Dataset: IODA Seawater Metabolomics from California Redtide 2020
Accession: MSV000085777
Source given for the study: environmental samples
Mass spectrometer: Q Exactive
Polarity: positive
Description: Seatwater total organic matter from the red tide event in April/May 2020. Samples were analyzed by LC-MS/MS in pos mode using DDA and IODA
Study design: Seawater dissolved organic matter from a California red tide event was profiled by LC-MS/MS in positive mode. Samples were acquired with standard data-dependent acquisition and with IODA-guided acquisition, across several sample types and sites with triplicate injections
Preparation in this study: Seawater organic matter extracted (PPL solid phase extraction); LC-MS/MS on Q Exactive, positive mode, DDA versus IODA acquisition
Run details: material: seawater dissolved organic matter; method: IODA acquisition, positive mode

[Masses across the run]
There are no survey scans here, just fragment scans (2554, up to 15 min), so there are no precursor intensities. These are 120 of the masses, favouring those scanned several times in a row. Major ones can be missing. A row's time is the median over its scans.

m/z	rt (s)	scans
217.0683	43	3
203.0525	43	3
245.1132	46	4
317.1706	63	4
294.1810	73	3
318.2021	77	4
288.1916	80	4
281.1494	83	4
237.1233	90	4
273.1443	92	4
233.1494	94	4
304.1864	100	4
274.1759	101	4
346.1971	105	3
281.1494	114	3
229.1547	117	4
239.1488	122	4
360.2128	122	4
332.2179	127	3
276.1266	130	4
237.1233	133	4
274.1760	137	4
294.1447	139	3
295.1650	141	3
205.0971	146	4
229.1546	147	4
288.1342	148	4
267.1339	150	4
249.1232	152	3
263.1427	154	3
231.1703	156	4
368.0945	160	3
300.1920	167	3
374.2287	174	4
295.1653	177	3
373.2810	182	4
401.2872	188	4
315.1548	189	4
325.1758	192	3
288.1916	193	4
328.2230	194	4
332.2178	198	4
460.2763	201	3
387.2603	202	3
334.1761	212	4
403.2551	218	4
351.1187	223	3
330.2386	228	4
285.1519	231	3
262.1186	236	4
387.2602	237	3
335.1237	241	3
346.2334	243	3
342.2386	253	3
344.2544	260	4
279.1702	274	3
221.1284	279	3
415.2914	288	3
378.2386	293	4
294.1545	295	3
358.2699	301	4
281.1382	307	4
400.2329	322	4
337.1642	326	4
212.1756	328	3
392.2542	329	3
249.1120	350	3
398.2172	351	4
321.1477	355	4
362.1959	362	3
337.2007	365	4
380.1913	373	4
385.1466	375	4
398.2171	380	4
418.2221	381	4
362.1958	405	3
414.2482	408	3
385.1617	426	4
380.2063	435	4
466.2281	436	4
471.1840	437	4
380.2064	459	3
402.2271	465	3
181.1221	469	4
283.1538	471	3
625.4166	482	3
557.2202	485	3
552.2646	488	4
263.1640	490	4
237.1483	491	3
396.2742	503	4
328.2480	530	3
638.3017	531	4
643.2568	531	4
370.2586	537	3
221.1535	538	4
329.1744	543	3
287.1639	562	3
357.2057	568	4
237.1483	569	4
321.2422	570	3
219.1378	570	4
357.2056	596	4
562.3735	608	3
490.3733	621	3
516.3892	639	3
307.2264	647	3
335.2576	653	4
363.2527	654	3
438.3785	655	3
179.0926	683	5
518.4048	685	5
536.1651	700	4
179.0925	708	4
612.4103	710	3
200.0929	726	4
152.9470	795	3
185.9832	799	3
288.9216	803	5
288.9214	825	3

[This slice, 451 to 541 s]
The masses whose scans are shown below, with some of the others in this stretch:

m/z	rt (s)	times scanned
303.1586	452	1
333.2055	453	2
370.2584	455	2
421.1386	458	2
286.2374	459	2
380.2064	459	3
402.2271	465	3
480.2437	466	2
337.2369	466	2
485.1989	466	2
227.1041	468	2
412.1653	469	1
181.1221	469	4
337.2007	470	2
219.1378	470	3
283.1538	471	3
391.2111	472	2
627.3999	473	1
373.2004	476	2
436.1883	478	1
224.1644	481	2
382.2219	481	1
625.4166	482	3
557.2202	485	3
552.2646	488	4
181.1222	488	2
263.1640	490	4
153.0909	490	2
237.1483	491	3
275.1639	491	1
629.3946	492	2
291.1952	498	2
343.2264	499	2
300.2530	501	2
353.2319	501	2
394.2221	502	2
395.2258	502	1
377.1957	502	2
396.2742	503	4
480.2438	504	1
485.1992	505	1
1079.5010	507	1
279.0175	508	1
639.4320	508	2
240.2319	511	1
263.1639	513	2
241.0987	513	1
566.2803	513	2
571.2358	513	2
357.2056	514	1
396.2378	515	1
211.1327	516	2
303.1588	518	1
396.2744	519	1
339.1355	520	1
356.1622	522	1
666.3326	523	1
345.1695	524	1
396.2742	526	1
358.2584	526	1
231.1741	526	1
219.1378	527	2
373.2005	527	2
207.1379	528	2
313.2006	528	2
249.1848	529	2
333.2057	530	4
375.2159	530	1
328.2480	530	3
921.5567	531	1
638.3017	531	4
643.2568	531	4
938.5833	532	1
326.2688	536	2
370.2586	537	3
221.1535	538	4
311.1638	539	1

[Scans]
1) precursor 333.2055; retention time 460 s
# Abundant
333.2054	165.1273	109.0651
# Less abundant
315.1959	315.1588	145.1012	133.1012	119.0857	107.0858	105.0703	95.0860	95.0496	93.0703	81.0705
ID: Likely formula C20H28O4 ([M+H]+, ion C20H29O4+). Estimated probability 0.81.
Assigned peaks:
- m/z 81.0705 C6H9+
- m/z 93.0703 C7H9+
- m/z 95.0496 C6H7O+
- m/z 95.0860 C7H11+
- m/z 105.0703 C8H9+
- m/z 107.0858 C8H11+
- m/z 109.0651 C7H9O+
- m/z 119.0857 C9H11+
- m/z 165.1273 C11H17O+
- m/z 315.1959 C20H27O3+
- m/z 333.2054 C20H29O4+ (precursor)

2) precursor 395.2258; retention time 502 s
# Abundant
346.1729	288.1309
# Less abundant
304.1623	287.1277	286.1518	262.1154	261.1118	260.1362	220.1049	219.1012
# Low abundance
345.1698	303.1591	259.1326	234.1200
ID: Mass differences fit C3H9NO2 to 304.1623.

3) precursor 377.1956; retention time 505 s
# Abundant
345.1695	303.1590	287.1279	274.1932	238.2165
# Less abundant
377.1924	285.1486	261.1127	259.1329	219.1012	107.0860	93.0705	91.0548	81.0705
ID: The ion is C21H29O6+. Estimated probability 1.00.
Assigned peaks:
- m/z 81.0705 C6H9+
- m/z 91.0548 C7H7+
- m/z 93.0705 C7H9+
- m/z 107.0860 C8H11+
- m/z 219.1012 C13H15O3+
- m/z 259.1329 C16H19O3+
- m/z 261.1127 C15H17O4+
- m/z 274.1932 C18H26O2+•
- m/z 285.1486 C18H21O3+
- m/z 287.1279 C17H19O4+
- m/z 303.1590 C18H23O4+
- m/z 345.1695 C20H25O5+
- m/z 377.1924 C21H29O6+ (precursor)

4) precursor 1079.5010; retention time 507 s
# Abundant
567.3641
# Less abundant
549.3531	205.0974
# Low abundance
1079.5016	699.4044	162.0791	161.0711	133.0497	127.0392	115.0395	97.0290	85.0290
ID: By mass alone: 127.0392 C6H7O3+, 85.0290 C4H5O2+.

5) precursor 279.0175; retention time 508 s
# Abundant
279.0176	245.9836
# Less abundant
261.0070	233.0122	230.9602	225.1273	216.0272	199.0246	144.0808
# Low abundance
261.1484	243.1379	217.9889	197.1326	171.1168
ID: Likely formula C10H14O3S3 ([M+H]+, ion C10H15O3S3+). Estimated probability 0.75.
Assigned peaks:
- m/z 199.0246 C9H11OS2+
- m/z 216.0272 C9H12O2S2+•
- m/z 230.9602 C8H7O2S3+
- m/z 233.0122 C9H13OS3+
- m/z 245.9836 C9H10O2S3+•
- m/z 261.0070 C10H13O2S3+
- m/z 279.0176 C10H15O3S3+ (precursor)

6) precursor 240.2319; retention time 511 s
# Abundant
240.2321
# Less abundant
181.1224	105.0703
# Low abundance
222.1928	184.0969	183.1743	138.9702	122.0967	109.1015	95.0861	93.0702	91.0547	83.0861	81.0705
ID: The ion is C15H30NO+. A better scan would help confirm this. Estimated probability 0.97.
Assigned peaks:
- m/z 81.0705 C6H9+
- m/z 83.0861 C6H11+
- m/z 91.0547 C7H7+
- m/z 93.0702 C7H9+
- m/z 95.0861 C7H11+
- m/z 105.0703 C8H9+
- m/z 109.1015 C8H13+
- m/z 122.0967 C8H12N+
- m/z 183.1743 C12H23O+
- m/z 240.2321 C15H30NO+ (precursor)

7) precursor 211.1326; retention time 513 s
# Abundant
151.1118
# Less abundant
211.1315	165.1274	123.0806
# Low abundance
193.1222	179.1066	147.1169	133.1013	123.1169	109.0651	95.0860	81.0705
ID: Likely formula C12H18O3 ([M+H]+, ion C12H19O3+). Estimated probability 0.92.
Assigned peaks:
- m/z 81.0705 C6H9+
- m/z 109.0651 C7H9O+
- m/z 123.0806 C8H11O+
- m/z 151.1118 C10H15O+
- m/z 165.1274 C11H17O+
- m/z 179.1066 C11H15O2+
- m/z 193.1222 C12H17O2+
- m/z 211.1315 C12H19O3+ (precursor)
Possible structures for C12H18O3 [M+H]+ (probability):
- Jasmonic acid, CCC=CCC1C(=O)CCC1CC(=O)O 0.21
- CCCc1oc(CCC(=O)O)c(C)c1C (in silico) 0.09
- other 0.70

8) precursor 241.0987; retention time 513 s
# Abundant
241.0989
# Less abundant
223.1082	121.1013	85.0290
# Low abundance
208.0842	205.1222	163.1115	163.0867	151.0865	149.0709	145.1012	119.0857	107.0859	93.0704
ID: Mass differences fit HCl to 205.1222. By mass alone: 163.1115 C11H15O+, 151.0865 C8H11N2O+, 119.0857 C9H11+, 107.0859 C8H11+, 93.0704 C7H9+, 85.0290 C4H5O2+.

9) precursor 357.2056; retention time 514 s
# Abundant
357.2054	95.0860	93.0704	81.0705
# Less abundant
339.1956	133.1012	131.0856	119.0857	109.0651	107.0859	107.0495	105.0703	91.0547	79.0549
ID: The ion is C22H29O4+. Estimated probability 1.00.
Assigned peaks:
- m/z 79.0549 C6H7+
- m/z 81.0705 C6H9+
- m/z 91.0547 C7H7+
- m/z 93.0704 C7H9+
- m/z 95.0860 C7H11+
- m/z 105.0703 C8H9+
- m/z 107.0495 C7H7O+
- m/z 107.0859 C8H11+
- m/z 109.0651 C7H9O+
- m/z 119.0857 C9H11+
- m/z 339.1956 C22H27O3+
- m/z 357.2054 C22H29O4+ (precursor)

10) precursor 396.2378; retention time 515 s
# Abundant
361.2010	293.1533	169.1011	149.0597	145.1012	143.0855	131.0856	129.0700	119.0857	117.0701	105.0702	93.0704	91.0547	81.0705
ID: Likely formula C21H30O6 ([M+NH4]+, ion C21H34NO6+). Estimated probability 0.99.
Assigned peaks:
- m/z 81.0705 C6H9+
- m/z 91.0547 C7H7+
- m/z 93.0704 C7H9+
- m/z 105.0702 C8H9+
- m/z 117.0701 C9H9+
- m/z 119.0857 C9H11+
- m/z 129.0700 C10H9+
- m/z 143.0855 C11H11+
- m/z 149.0597 C9H9O2+
- m/z 169.1011 C13H13+
- m/z 293.1533 C20H21O2+
- m/z 361.2010 C21H29O5+

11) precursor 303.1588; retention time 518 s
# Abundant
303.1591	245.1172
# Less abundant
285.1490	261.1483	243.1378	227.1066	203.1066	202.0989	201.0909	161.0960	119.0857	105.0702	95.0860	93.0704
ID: The ion is C18H23O4+. A better scan would help confirm this. Estimated probability 0.98.
Assigned peaks:
- m/z 93.0704 C7H9+
- m/z 95.0860 C7H11+
- m/z 105.0702 C8H9+
- m/z 119.0857 C9H11+
- m/z 161.0960 C11H13O+
- m/z 201.0909 C13H13O2+
- m/z 202.0989 C13H14O2+•
- m/z 203.1066 C13H15O2+
- m/z 227.1066 C15H15O2+
- m/z 243.1378 C16H19O2+
- m/z 245.1172 C15H17O3+
- m/z 261.1483 C16H21O3+
- m/z 285.1490 C18H21O3+
- m/z 303.1591 C18H23O4+ (precursor)

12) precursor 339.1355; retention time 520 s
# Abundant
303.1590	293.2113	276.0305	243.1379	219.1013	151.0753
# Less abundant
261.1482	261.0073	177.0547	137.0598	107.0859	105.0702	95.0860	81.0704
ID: Mass differences fit HCl to 303.1590. By mass alone: 137.0598 C8H9O2+, 107.0859 C8H11+, 105.0702 C8H9+, 95.0860 C7H11+, 81.0704 C6H9+.

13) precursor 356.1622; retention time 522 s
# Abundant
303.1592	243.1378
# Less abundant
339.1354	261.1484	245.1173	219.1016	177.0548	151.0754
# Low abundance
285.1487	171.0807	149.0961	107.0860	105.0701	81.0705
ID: Tentative composition C18H27ClNO4+. Estimated probability 0.76.
Assigned peaks:
- m/z 81.0705 C6H9+
- m/z 105.0701 C8H9+
- m/z 107.0860 C8H11+
- m/z 149.0961 C10H13O+
- m/z 151.0754 C9H11O2+
- m/z 171.0807 C12H11O+
- m/z 177.0548 C10H9O3+
- m/z 219.1016 C13H15O3+
- m/z 243.1378 C16H19O2+
- m/z 245.1173 C15H17O3+
- m/z 261.1484 C16H21O3+
- m/z 339.1354 C18H24ClO4+

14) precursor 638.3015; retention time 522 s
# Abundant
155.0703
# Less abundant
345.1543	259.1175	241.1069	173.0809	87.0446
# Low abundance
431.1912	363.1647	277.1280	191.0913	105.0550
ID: Likely CC(O)CC(=O)OC(C)CC(=O)OC(C)CC(=O)OC(C)CC(=O)OC(C)CC(=O)OC(C)CC(=O)OC(C)CC(=O)O (C28H44O15, [M+NH4]+). Estimated probability 0.75. Class: Carboxylic acids and derivatives.
Assigned peaks:
- m/z 87.0446 C4H7O2+
- m/z 105.0550 C4H9O3+
- m/z 155.0703 C8H11O3+
- m/z 173.0809 C8H13O4+
- m/z 191.0913 C8H15O5+
- m/z 241.1069 C12H17O5+
- m/z 259.1175 C12H19O6+
- m/z 277.1280 C12H21O7+
- m/z 345.1543 C16H25O8+
- m/z 363.1647 C16H27O9+
Possible structures for C28H44O15 [M+NH4]+ (probability):
- CC(O)CC(=O)OC(C)CC(=O)OC(C)CC(=O)OC(C)CC(=O)OC(C)CC(=O)OC(C)CC(=O)OC(C)CC(=O)O 0.75
- other 0.25

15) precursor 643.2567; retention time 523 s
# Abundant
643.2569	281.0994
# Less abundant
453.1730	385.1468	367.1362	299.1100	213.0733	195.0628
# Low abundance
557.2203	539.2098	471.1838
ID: Appears at about the same time as scan 14, and the two masses fit one molecule, C28H44O15, as [M+NH4]+ there and [M+Na]+ here. Likely CC(O)CC(=O)OC(C)CC(=O)OC(C)CC(=O)OC(C)CC(=O)OC(C)CC(=O)OC(C)CC(=O)OC(C)CC(=O)O (C28H44O15, [M+Na]+). Estimated probability 0.80.
Assigned peaks:
- m/z 195.0628 C8H12NaO4+
- m/z 213.0733 C8H14NaO5+
- m/z 281.0994 C12H18NaO6+
- m/z 299.1100 C12H20NaO7+
- m/z 367.1362 C16H24NaO8+
- m/z 385.1468 C16H26NaO9+
- m/z 453.1730 C20H30NaO10+
- m/z 471.1838 C20H32NaO11+
- m/z 539.2098 C24H36NaO12+
- m/z 557.2203 C24H38NaO13+
- m/z 643.2569 C28H44NaO15+ (precursor)
Possible structures for C28H44O15 [M+Na]+ (probability):
- CC(O)CC(=O)OC(C)CC(=O)OC(C)CC(=O)OC(C)CC(=O)OC(C)CC(=O)OC(C)CC(=O)OC(C)CC(=O)O 0.80
- other 0.20

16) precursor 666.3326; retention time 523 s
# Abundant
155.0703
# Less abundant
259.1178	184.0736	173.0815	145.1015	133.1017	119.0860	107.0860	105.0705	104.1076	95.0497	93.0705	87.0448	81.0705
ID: The ion is C30H52NO15+. A better scan would help confirm this. Estimated probability 0.96.
Assigned peaks:
- m/z 81.0705 C6H9+
- m/z 87.0448 C4H7O2+
- m/z 93.0705 C7H9+
- m/z 95.0497 C6H7O+
- m/z 105.0705 C8H9+
- m/z 107.0860 C8H11+
- m/z 119.0860 C9H11+
- m/z 155.0703 C8H11O3+
- m/z 173.0815 C8H13O4+
- m/z 259.1178 C12H19O6+

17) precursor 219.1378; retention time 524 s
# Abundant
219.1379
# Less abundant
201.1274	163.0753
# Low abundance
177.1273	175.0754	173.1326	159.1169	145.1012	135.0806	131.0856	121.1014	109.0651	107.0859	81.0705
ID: The ion is C14H19O2+. Estimated probability 1.00.
Assigned peaks:
- m/z 81.0705 C6H9+
- m/z 107.0859 C8H11+
- m/z 109.0651 C7H9O+
- m/z 159.1169 C12H15+
- m/z 163.0753 C10H11O2+
- m/z 173.1326 C13H17+
- m/z 175.0754 C11H11O2+
- m/z 177.1273 C12H17O+
- m/z 201.1274 C14H17O+
- m/z 219.1379 C14H19O2+ (precursor)

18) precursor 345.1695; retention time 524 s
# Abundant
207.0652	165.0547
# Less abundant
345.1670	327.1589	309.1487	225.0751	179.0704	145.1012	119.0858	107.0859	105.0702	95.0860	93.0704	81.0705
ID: The ion is C20H25O5+. Estimated probability 1.00.
Assigned peaks:
- m/z 81.0705 C6H9+
- m/z 93.0704 C7H9+
- m/z 95.0860 C7H11+
- m/z 105.0702 C8H9+
- m/z 107.0859 C8H11+
- m/z 119.0858 C9H11+
- m/z 165.0547 C9H9O3+
- m/z 179.0704 C10H11O3+
- m/z 207.0652 C11H11O4+
- m/z 225.0751 C11H13O5+
- m/z 309.1487 C20H21O3+
- m/z 327.1589 C20H23O4+
- m/z 345.1670 C20H25O5+ (precursor)

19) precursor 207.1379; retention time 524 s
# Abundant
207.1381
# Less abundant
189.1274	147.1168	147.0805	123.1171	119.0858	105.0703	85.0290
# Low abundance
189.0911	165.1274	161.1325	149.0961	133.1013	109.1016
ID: The ion is C13H19O2+. Estimated probability 1.00.
Assigned peaks:
- m/z 85.0290 C4H5O2+
- m/z 105.0703 C8H9+
- m/z 109.1016 C8H13+
- m/z 119.0858 C9H11+
- m/z 123.1171 C9H15+
- m/z 147.0805 C10H11O+
- m/z 147.1168 C11H15+
- m/z 149.0961 C10H13O+
- m/z 161.1325 C12H17+
- m/z 165.1274 C11H17O+
- m/z 189.1274 C13H17O+
- m/z 207.1381 C13H19O2+ (precursor)

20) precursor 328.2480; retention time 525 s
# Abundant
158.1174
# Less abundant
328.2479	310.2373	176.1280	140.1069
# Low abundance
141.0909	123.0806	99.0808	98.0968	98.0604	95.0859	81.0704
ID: Level 3: C18H33NO4 | [M+H]+ | CC(C)CC1NC(=O)CCCCCCCC(C)OC(=O)CC1O or isomer.
Assigned peaks:
- m/z 123.0806 C8H11O+
- m/z 140.1069 C8H14NO+
- m/z 158.1174 C8H16NO2+
- m/z 176.1280 C8H18NO3+
- m/z 310.2373 C18H32NO3+
- m/z 328.2479 C18H34NO4+ (precursor)

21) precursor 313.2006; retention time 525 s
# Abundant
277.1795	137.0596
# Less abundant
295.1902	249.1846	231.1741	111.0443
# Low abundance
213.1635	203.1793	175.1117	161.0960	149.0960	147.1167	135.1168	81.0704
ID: The ion is C17H29O5+. Estimated probability 0.99.
Assigned peaks:
- m/z 81.0704 C6H9+
- m/z 111.0443 C6H7O2+
- m/z 135.1168 C10H15+
- m/z 137.0596 C8H9O2+
- m/z 147.1167 C11H15+
- m/z 149.0960 C10H13O+
- m/z 161.0960 C11H13O+
- m/z 203.1793 C15H23+
- m/z 213.1635 C16H21+
- m/z 231.1741 C16H23O+
- m/z 249.1846 C16H25O2+
- m/z 277.1795 C17H25O3+
- m/z 295.1902 C17H27O4+

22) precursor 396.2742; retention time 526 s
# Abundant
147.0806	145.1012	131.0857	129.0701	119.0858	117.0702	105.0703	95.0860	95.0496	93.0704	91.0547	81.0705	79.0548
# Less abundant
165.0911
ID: Likely formula C22H34O5 ([M+NH4]+, ion C22H38NO5+). Estimated probability 0.87.
Assigned peaks:
- m/z 79.0548 C6H7+
- m/z 81.0705 C6H9+
- m/z 91.0547 C7H7+
- m/z 93.0704 C7H9+
- m/z 95.0496 C6H7O+
- m/z 95.0860 C7H11+
- m/z 105.0703 C8H9+
- m/z 117.0702 C9H9+
- m/z 119.0858 C9H11+
- m/z 129.0701 C10H9+
- m/z 147.0806 C10H11O+
- m/z 165.0911 C10H13O2+

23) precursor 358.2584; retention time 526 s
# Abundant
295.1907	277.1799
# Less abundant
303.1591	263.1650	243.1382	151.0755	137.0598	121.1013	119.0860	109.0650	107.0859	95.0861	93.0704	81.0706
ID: Likely formula C19H32O5 ([M+NH4]+, ion C19H36NO5+). Estimated probability 0.85.
Assigned peaks:
- m/z 81.0706 C6H9+
- m/z 93.0704 C7H9+
- m/z 95.0861 C7H11+
- m/z 107.0859 C8H11+
- m/z 109.0650 C7H9O+
- m/z 119.0860 C9H11+
- m/z 137.0598 C8H9O2+
- m/z 151.0755 C9H11O2+
- m/z 263.1650 C16H23O3+
- m/z 277.1799 C17H25O3+
- m/z 295.1907 C17H27O4+

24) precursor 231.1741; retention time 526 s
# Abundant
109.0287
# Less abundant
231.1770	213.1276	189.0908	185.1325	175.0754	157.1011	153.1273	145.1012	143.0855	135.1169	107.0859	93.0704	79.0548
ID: The ion is C16H23O+. Estimated probability 1.00.
Assigned peaks:
- m/z 79.0548 C6H7+
- m/z 93.0704 C7H9+
- m/z 107.0859 C8H11+
- m/z 135.1169 C10H15+
- m/z 143.0855 C11H11+
- m/z 153.1273 C10H17O+
- m/z 157.1011 C12H13+
- m/z 185.1325 C14H17+
- m/z 231.1770 C16H23O+ (precursor)

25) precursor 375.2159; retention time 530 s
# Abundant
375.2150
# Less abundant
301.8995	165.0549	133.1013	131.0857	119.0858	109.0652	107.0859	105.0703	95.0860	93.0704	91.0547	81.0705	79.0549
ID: The ion is C22H31O5+. Estimated probability 1.00.
Assigned peaks:
- m/z 79.0549 C6H7+
- m/z 81.0705 C6H9+
- m/z 91.0547 C7H7+
- m/z 93.0704 C7H9+
- m/z 95.0860 C7H11+
- m/z 105.0703 C8H9+
- m/z 107.0859 C8H11+
- m/z 109.0652 C7H9O+
- m/z 119.0858 C9H11+
- m/z 165.0549 C9H9O3+
- m/z 375.2150 C22H31O5+ (precursor)

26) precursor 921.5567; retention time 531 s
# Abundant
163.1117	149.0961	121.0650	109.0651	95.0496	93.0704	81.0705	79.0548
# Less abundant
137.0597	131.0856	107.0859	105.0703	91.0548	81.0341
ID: Tentative composition C50H81O15+. Estimated probability 0.55.
Assigned peaks:
- m/z 79.0548 C6H7+
- m/z 81.0341 C5H5O+
- m/z 81.0705 C6H9+
- m/z 91.0548 C7H7+
- m/z 93.0704 C7H9+
- m/z 95.0496 C6H7O+
- m/z 105.0703 C8H9+
- m/z 107.0859 C8H11+
- m/z 109.0651 C7H9O+
- m/z 121.0650 C8H9O+
- m/z 137.0597 C8H9O2+
- m/z 149.0961 C10H13O+
- m/z 163.1117 C11H15O+

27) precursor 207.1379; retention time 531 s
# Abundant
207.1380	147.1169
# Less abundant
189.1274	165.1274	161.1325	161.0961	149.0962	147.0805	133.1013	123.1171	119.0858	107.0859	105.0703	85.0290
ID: The ion is C13H19O2+. Estimated probability 1.00.
Assigned peaks:
- m/z 85.0290 C4H5O2+
- m/z 105.0703 C8H9+
- m/z 107.0859 C8H11+
- m/z 119.0858 C9H11+
- m/z 123.1171 C9H15+
- m/z 147.0805 C10H11O+
- m/z 147.1169 C11H15+
- m/z 149.0962 C10H13O+
- m/z 161.0961 C11H13O+
- m/z 161.1325 C12H17+
- m/z 165.1274 C11H17O+
- m/z 189.1274 C13H17O+
- m/z 207.1380 C13H19O2+ (precursor)

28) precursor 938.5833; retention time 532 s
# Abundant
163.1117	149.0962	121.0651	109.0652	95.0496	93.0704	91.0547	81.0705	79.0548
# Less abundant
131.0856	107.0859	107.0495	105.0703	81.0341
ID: Likely formula C50H80O15 ([M+NH4]+, ion C50H84NO15+). Estimated probability 0.82.
Assigned peaks:
- m/z 79.0548 C6H7+
- m/z 81.0341 C5H5O+
- m/z 81.0705 C6H9+
- m/z 91.0547 C7H7+
- m/z 93.0704 C7H9+
- m/z 95.0496 C6H7O+
- m/z 105.0703 C8H9+
- m/z 107.0495 C7H7O+
- m/z 107.0859 C8H11+
- m/z 109.0652 C7H9O+
- m/z 121.0651 C8H9O+
- m/z 149.0962 C10H13O+
- m/z 163.1117 C11H15O+

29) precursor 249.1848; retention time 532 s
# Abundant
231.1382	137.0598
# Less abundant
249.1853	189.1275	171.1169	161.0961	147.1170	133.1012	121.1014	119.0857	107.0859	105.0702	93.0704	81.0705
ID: The ion is C16H25O2+. Estimated probability 1.00.
Assigned peaks:
- m/z 81.0705 C6H9+
- m/z 93.0704 C7H9+
- m/z 105.0702 C8H9+
- m/z 107.0859 C8H11+
- m/z 119.0857 C9H11+
- m/z 137.0598 C8H9O2+
- m/z 147.1170 C11H15+
- m/z 161.0961 C11H13O+
- m/z 171.1169 C13H15+
- m/z 189.1275 C13H17O+
- m/z 249.1853 C16H25O2+ (precursor)

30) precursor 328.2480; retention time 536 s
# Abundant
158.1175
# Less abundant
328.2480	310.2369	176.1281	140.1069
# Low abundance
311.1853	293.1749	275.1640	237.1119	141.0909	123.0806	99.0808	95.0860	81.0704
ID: C18H33NO4, [M+H]+: CC(C)CC1NC(=O)CCCCCCCC(C)OC(=O)CC1O or an isomer (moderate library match).
Assigned peaks:
- m/z 123.0806 C8H11O+
- m/z 140.1069 C8H14NO+
- m/z 158.1175 C8H16NO2+
- m/z 176.1281 C8H18NO3+
- m/z 310.2369 C18H32NO3+
- m/z 328.2480 C18H34NO4+ (precursor)

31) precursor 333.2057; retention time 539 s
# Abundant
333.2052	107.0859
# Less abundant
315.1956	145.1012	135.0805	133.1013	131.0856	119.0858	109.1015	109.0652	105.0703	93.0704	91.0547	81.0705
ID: The ion is C20H29O4+. Estimated probability 1.00.
Assigned peaks:
- m/z 81.0705 C6H9+
- m/z 91.0547 C7H7+
- m/z 93.0704 C7H9+
- m/z 105.0703 C8H9+
- m/z 107.0859 C8H11+
- m/z 109.0652 C7H9O+
- m/z 109.1015 C8H13+
- m/z 119.0858 C9H11+
- m/z 315.1956 C20H27O3+
- m/z 333.2052 C20H29O4+ (precursor)

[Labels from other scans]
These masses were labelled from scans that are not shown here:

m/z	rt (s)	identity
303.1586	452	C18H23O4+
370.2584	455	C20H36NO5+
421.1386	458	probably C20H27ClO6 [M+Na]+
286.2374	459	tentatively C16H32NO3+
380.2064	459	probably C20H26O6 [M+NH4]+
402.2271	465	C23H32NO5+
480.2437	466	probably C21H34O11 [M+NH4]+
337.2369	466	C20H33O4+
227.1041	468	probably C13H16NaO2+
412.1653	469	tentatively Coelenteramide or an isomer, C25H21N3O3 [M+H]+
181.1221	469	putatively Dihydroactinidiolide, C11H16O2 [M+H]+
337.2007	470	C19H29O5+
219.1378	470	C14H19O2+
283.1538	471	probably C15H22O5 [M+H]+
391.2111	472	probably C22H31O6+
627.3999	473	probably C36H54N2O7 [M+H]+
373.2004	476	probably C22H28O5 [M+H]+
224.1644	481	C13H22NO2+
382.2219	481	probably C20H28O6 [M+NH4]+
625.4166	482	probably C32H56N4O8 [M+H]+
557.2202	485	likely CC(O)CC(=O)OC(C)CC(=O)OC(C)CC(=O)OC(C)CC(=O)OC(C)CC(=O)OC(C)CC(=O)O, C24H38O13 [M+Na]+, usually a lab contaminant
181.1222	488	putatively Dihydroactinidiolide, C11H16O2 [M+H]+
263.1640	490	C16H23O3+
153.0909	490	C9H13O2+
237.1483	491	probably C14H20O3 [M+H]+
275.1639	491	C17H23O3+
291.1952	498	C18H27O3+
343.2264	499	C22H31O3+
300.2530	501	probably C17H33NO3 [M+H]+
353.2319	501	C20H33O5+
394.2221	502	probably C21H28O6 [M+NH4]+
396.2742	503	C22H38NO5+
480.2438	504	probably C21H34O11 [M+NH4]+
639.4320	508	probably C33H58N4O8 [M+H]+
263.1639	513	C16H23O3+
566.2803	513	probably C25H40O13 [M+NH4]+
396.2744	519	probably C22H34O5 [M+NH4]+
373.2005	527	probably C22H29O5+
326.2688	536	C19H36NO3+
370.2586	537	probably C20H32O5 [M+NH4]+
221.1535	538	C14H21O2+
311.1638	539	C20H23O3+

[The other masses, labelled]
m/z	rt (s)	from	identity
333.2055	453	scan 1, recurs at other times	probably C20H28O4 [M+H]+ (perhaps background, or a peak's tail)
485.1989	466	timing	probably [M+Na]+ of the molecule that gives 480.2437 (C21H34O11)
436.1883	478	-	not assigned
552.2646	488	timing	probably [M+NH4]+ of the molecule that gives 557.2202 (C24H38O13), usually a lab contaminant
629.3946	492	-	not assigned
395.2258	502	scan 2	not assigned
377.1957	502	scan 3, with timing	probably [M+H]+ of the molecule that gives 394.2221 (C21H28O6)
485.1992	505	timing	probably [M+Na]+ of the molecule that gives 480.2438 (C21H34O11)
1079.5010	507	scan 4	not assigned
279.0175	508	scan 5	probably C10H14O3S3 [M+H]+
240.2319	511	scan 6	probably C15H30NO+
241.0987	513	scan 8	not assigned
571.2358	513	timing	probably [M+Na]+ of the molecule that gives 566.2803 (C25H40O13)
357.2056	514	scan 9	C22H29O4+
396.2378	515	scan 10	probably C21H30O6 [M+NH4]+
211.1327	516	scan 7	probably C12H18O3 [M+H]+
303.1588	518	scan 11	probably C18H23O4+
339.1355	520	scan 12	not assigned
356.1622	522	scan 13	tentatively C18H27ClNO4+
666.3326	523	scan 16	probably C30H52NO15+
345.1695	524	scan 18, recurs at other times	C20H25O5+ (perhaps background, or a peak's tail)
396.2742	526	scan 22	probably C22H34O5 [M+NH4]+
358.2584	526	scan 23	probably C19H32O5 [M+NH4]+
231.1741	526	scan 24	C16H23O+
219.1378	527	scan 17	C14H19O2+
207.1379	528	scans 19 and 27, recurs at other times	C13H19O2+ (perhaps background, or a peak's tail)
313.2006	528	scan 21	C17H29O5+
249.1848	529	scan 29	C16H25O2+
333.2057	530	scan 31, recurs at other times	C20H29O4+ (perhaps background, or a peak's tail)
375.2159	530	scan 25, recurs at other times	C22H31O5+ (perhaps background, or a peak's tail)
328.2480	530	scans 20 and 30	tentatively CC(C)CC1NC(=O)CCCCCCCC(C)OC(=O)CC1O or an isomer, C18H33NO4 [M+H]+
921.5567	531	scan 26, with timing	probably [M+H]+ of the molecule that gives 938.5833 (C50H80O15)
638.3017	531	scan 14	likely CC(O)CC(=O)OC(C)CC(=O)OC(C)CC(=O)OC(C)CC(=O)OC(C)CC(=O)OC(C)CC(=O)OC(C)CC(=O)O, C28H44O15 [M+NH4]+, usually a lab contaminant
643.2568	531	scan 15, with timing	probably [M+Na]+ of the molecule that gives 638.3017 (C28H44O15), usually a lab contaminant
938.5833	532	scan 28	probably C50H80O15 [M+NH4]+

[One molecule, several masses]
- At 466 s, 2 masses probably come from one molecule, C21H34O11: 480.2437 [M+NH4]+ and 485.1989 [M+Na]+.
- At 485 s, 2 masses probably come from one molecule, likely CC(O)CC(=O)OC(C)CC(=O)OC(C)CC(=O)OC(C)CC(=O)OC(C)CC(=O)OC(C)CC(=O)O (C24H38O13), usually a lab contaminant: 557.2202 [M+Na]+ and 552.2646 [M+NH4]+.
- At 502 s, 2 masses probably come from one molecule, C21H28O6: 394.2221 [M+NH4]+ and 377.1957 [M+H]+.
- At 504 s, 2 masses probably come from one molecule, C21H34O11: 480.2438 [M+NH4]+ and 485.1992 [M+Na]+.
- At 513 s, 2 masses probably come from one molecule, C25H40O13: 566.2803 [M+NH4]+ and 571.2358 [M+Na]+.
- At 531 s, 2 masses probably come from one molecule, likely CC(O)CC(=O)OC(C)CC(=O)OC(C)CC(=O)OC(C)CC(=O)OC(C)CC(=O)OC(C)CC(=O)OC(C)CC(=O)O (C28H44O15), usually a lab contaminant: 638.3017 [M+NH4]+ and 643.2568 [M+Na]+.
- At 532 s, 2 masses probably come from one molecule, C50H80O15: 938.5833 [M+NH4]+ and 921.5567 [M+H]+.